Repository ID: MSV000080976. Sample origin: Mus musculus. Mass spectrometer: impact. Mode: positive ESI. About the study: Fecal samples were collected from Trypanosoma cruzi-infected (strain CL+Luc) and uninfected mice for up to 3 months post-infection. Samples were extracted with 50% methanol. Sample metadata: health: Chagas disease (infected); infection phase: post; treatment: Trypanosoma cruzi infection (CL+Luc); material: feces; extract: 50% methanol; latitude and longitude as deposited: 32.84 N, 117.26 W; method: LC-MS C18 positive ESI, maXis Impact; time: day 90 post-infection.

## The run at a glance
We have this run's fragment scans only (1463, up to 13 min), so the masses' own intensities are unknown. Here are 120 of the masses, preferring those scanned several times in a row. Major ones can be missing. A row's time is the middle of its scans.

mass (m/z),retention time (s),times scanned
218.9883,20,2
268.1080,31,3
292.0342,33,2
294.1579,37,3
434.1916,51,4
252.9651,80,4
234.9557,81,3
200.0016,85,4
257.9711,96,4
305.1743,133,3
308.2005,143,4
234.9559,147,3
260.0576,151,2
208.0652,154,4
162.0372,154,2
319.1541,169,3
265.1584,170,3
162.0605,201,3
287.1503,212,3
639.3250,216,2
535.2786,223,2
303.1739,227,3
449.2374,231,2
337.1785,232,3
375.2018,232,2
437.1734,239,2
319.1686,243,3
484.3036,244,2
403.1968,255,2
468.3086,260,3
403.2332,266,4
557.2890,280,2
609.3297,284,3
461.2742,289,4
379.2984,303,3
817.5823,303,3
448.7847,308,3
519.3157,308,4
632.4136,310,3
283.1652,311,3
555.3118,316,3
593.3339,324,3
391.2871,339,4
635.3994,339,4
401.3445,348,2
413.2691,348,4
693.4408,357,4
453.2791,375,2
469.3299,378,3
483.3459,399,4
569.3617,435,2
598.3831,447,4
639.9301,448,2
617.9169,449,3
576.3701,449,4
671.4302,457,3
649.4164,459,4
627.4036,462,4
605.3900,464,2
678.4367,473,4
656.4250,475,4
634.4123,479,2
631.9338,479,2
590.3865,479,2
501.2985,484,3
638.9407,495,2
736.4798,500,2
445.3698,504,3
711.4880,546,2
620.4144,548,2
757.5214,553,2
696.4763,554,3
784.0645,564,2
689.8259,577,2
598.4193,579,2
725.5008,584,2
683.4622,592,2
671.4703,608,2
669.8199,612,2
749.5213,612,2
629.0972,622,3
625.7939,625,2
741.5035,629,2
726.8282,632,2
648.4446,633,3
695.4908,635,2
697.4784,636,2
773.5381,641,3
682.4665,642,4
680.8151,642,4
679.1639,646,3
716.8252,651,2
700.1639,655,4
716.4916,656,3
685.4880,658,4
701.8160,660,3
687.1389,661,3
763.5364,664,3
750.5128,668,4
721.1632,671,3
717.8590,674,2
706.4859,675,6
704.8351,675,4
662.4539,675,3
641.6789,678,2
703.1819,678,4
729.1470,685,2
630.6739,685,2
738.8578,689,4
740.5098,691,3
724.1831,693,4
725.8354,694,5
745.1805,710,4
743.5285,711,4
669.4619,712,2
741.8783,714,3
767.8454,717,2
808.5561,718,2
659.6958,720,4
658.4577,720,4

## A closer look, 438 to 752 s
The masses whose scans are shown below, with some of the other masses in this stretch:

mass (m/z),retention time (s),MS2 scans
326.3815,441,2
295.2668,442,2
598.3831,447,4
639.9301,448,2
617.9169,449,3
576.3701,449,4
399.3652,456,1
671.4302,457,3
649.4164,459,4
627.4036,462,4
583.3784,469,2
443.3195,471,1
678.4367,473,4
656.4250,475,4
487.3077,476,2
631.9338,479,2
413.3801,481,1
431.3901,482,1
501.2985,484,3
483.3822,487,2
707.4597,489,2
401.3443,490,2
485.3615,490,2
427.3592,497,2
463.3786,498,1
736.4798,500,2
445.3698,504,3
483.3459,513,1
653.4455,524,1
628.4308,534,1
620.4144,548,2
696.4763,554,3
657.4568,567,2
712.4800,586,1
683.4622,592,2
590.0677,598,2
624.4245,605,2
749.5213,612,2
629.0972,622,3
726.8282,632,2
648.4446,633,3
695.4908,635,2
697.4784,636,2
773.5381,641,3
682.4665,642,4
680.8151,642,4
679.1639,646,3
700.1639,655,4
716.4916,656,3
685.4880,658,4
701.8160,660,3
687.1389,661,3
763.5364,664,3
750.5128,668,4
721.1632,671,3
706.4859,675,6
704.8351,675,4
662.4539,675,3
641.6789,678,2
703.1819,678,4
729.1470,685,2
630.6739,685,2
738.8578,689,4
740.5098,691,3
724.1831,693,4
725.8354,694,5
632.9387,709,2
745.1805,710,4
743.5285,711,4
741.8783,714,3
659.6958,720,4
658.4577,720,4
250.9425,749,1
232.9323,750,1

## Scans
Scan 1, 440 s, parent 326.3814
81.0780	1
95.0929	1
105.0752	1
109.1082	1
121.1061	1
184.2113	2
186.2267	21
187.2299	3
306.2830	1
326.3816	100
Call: Ion formula C22H48N+; adduct and structure open. This scan alone may not settle the call.

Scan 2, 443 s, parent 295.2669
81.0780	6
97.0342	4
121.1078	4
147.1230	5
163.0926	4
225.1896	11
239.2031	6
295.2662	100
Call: Ion formula probably C19H35O2+. This scan alone may not settle the call.

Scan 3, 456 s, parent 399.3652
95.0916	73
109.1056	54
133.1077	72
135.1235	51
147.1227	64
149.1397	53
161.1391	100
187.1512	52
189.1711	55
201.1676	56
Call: Ion formula probably C28H47O+. This scan alone may not settle the call.

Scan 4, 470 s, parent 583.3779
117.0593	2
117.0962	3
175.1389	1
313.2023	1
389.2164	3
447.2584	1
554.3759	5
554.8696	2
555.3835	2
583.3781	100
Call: Precursor loses CO to 555.3835. No formula scored well. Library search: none.

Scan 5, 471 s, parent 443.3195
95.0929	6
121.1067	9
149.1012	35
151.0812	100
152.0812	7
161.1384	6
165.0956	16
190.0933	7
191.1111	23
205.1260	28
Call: Ion formula probably C28H43O4+. This scan alone may not settle the call. Some main peaks are unassigned, so the spectrum may be mixed.

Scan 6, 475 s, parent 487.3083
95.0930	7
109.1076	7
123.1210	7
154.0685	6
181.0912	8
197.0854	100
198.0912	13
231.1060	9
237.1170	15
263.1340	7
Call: Ion formula probably C29H43O6+. Some main peaks are unassigned, so the spectrum may be mixed.

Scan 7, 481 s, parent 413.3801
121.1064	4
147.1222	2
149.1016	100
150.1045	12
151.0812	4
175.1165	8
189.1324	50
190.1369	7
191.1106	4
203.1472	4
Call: Ion formula probably C29H49O+. This scan alone may not settle the call. Some main peaks are unassigned, so the spectrum may be mixed.

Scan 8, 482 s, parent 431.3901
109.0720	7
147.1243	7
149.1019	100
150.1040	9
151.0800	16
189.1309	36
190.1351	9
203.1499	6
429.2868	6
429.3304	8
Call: Ion formula probably C29H51O2+. This ion alone may not settle the call. Some main peaks are unassigned, so the spectrum may be mixed.

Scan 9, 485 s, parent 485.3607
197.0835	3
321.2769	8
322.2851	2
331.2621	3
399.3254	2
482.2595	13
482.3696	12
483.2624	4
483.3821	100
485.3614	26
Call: Ion formula probably C29H50NaO4+. This ion alone may not settle the call. Some main peaks are unassigned, so the spectrum may be mixed.

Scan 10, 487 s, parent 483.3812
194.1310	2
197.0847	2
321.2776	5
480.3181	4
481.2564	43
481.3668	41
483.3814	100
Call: Ion formula probably C30H52NaO3+. This scan alone may not settle the call.

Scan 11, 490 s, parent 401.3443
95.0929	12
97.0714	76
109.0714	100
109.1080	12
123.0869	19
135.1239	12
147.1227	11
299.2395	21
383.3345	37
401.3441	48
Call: Likely formula C27H44O2 ([M+H]+, ion C27H45O2+). Some main peaks are unassigned, so the spectrum may be mixed.

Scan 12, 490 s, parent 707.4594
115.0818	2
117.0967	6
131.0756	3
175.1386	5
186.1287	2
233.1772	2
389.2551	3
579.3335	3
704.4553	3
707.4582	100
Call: Ion formula probably C34H68NaO13+. This scan alone may not settle the call.

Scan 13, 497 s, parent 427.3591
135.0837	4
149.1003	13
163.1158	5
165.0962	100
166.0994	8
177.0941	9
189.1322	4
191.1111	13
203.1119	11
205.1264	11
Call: Ion formula C29H47O2+; adduct and structure open. This scan alone may not settle the call. Some main peaks are unassigned, so the spectrum may be mixed.

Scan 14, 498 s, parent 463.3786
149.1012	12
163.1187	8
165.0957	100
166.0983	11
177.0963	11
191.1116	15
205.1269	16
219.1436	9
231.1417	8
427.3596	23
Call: Ion formula probably C29H51O4+. This ion alone may not settle the call. Some main peaks are unassigned, so the spectrum may be mixed.

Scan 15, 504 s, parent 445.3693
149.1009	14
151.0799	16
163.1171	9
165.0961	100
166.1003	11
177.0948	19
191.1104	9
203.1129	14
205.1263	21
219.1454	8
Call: Ion formula probably C29H49O3+. This scan alone may not settle the call. Some main peaks are unassigned, so the spectrum may be mixed.

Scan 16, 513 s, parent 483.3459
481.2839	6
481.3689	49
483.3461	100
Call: Ion formula probably C29H48NaO4+. This ion alone may not settle the call.

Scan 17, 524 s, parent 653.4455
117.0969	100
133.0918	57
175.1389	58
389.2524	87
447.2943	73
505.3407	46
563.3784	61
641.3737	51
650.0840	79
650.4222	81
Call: No formula scored well. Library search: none.

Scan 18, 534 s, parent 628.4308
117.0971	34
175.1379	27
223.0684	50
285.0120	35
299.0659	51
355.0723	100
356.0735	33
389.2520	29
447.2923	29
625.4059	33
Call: Likely siloxane background ion. Confidence 0.95.

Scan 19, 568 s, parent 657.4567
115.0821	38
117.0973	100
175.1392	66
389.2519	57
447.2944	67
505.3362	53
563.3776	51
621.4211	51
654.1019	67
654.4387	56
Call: Ion formula probably C34H66NaO10+. The call may need more than this one scan. Some main peaks are unassigned, so the spectrum may be mixed.

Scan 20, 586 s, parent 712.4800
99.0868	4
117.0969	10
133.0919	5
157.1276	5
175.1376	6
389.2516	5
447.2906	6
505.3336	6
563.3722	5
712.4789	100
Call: No formula scored well. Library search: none.

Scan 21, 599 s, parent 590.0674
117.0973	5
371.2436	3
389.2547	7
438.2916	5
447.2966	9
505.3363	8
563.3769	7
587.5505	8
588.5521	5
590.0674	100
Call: Likely inorganic or metal-containing ion. This scan alone may not settle the call. Confidence 0.74.

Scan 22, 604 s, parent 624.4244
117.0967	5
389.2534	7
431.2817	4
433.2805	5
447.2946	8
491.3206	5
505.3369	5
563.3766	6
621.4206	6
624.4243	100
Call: Ranked ion formulas (unconfirmed): C33H58N3O8+ 0.35. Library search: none.

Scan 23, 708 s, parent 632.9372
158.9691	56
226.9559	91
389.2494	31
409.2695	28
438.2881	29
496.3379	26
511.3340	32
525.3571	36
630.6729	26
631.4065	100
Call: Likely inorganic or metal-containing ion. This scan alone may not settle the call. Confidence 0.72.

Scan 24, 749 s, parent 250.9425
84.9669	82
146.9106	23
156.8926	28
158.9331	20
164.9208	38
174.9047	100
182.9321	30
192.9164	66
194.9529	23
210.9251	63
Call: Likely inorganic or metal-containing ion. Confidence 0.80.

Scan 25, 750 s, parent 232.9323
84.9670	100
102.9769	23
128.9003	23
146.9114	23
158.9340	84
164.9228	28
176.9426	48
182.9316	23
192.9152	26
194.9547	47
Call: Likely inorganic or metal-containing ion. Confidence 0.80.

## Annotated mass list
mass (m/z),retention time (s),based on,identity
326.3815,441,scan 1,probably C22H48N+
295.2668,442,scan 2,tentatively C19H35O2+
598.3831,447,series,"probably a PEG-type polymer or detergent, one of a series with steps of C2H4O"
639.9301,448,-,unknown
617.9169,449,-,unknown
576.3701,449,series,"probably a PEG-type polymer or detergent, one of a series with steps of C2H4O"
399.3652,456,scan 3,tentatively C28H47O+
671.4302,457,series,"probably a PEG-type polymer or detergent, one of a series with steps of C2H4O"
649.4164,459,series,"probably a PEG-type polymer or detergent, one of a series with steps of C2H4O"
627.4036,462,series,"probably a PEG-type polymer or detergent, one of a series with steps of C2H4O"
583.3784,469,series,"probably a PEG-type polymer or detergent, one of a series with steps of C2H4O"
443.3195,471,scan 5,tentatively C28H43O4+ (the spectrum may be mixed)
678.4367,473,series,"probably a PEG-type polymer or detergent, one of a series with steps of C2H4O"
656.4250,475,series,"probably a PEG-type polymer or detergent, one of a series with steps of C2H4O"
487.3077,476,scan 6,tentatively C29H43O6+ (the spectrum may be mixed)
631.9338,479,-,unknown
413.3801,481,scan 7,tentatively C29H49O+ (the spectrum may be mixed)
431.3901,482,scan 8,tentatively C29H51O2+ (the spectrum may be mixed)
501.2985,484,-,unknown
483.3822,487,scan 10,tentatively C30H52NaO3+
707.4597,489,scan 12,"tentatively C34H68NaO13+, in a PEG-type series, so probably a contaminant"
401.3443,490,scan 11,probably C27H44O2 [M+H]+ (the spectrum may be mixed)
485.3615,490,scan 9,tentatively C29H50NaO4+ (the spectrum may be mixed)
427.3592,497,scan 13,probably C29H47O2+ (the spectrum may be mixed)
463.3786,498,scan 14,tentatively C29H51O4+ (the spectrum may be mixed)
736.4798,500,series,"probably a PEG-type polymer or detergent, one of a series with steps of C2H4O"
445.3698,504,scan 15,tentatively C29H49O3+ (the spectrum may be mixed)
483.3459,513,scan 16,tentatively C29H48NaO4+
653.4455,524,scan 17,unknown
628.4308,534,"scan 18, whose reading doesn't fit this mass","probably a PEG-type polymer or detergent, one of a series with steps of C2H4O"
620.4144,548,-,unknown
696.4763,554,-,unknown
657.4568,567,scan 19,"tentatively C34H66NaO10+ (the spectrum may be mixed), in a PEG-type series, so probably a contaminant"
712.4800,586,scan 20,unknown
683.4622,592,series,"probably a PEG-type polymer or detergent, one of a series with steps of C2H4O"
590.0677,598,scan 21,probably an inorganic or metal-containing ion
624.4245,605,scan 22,unknown
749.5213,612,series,"probably a PEG-type polymer or detergent, one of a series with steps of C2H4O"
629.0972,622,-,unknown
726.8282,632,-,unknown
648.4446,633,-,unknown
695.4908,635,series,"probably a PEG-type polymer or detergent, one of a series with steps of C2H4O"
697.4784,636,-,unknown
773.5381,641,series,"probably a PEG-type polymer or detergent, one of a series with steps of C2H4O"
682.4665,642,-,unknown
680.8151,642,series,"probably a PEG-type polymer or detergent, one of a series with steps of C2H4O"
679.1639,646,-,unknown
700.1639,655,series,"probably a PEG-type polymer or detergent, one of a series with steps of C2H4O"
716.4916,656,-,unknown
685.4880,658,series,"probably a PEG-type polymer or detergent, one of a series with steps of C2H4O"
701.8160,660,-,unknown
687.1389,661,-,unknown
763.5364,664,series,"probably a PEG-type polymer or detergent, one of a series with steps of C2H4O"
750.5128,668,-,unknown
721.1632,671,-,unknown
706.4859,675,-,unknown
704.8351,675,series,"probably a PEG-type polymer or detergent, one of a series with steps of C2H4O"
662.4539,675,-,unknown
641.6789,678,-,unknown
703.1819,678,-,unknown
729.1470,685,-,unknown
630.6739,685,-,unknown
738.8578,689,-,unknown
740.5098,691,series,"probably a PEG-type polymer or detergent, one of a series with steps of C2H4O"
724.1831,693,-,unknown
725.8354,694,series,"probably a PEG-type polymer or detergent, one of a series with steps of C2H4O"
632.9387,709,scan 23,probably an inorganic or metal-containing ion
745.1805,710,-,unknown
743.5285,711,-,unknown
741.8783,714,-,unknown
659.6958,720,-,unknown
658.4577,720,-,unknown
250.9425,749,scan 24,probably an inorganic or metal-containing ion
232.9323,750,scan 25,probably an inorganic or metal-containing ion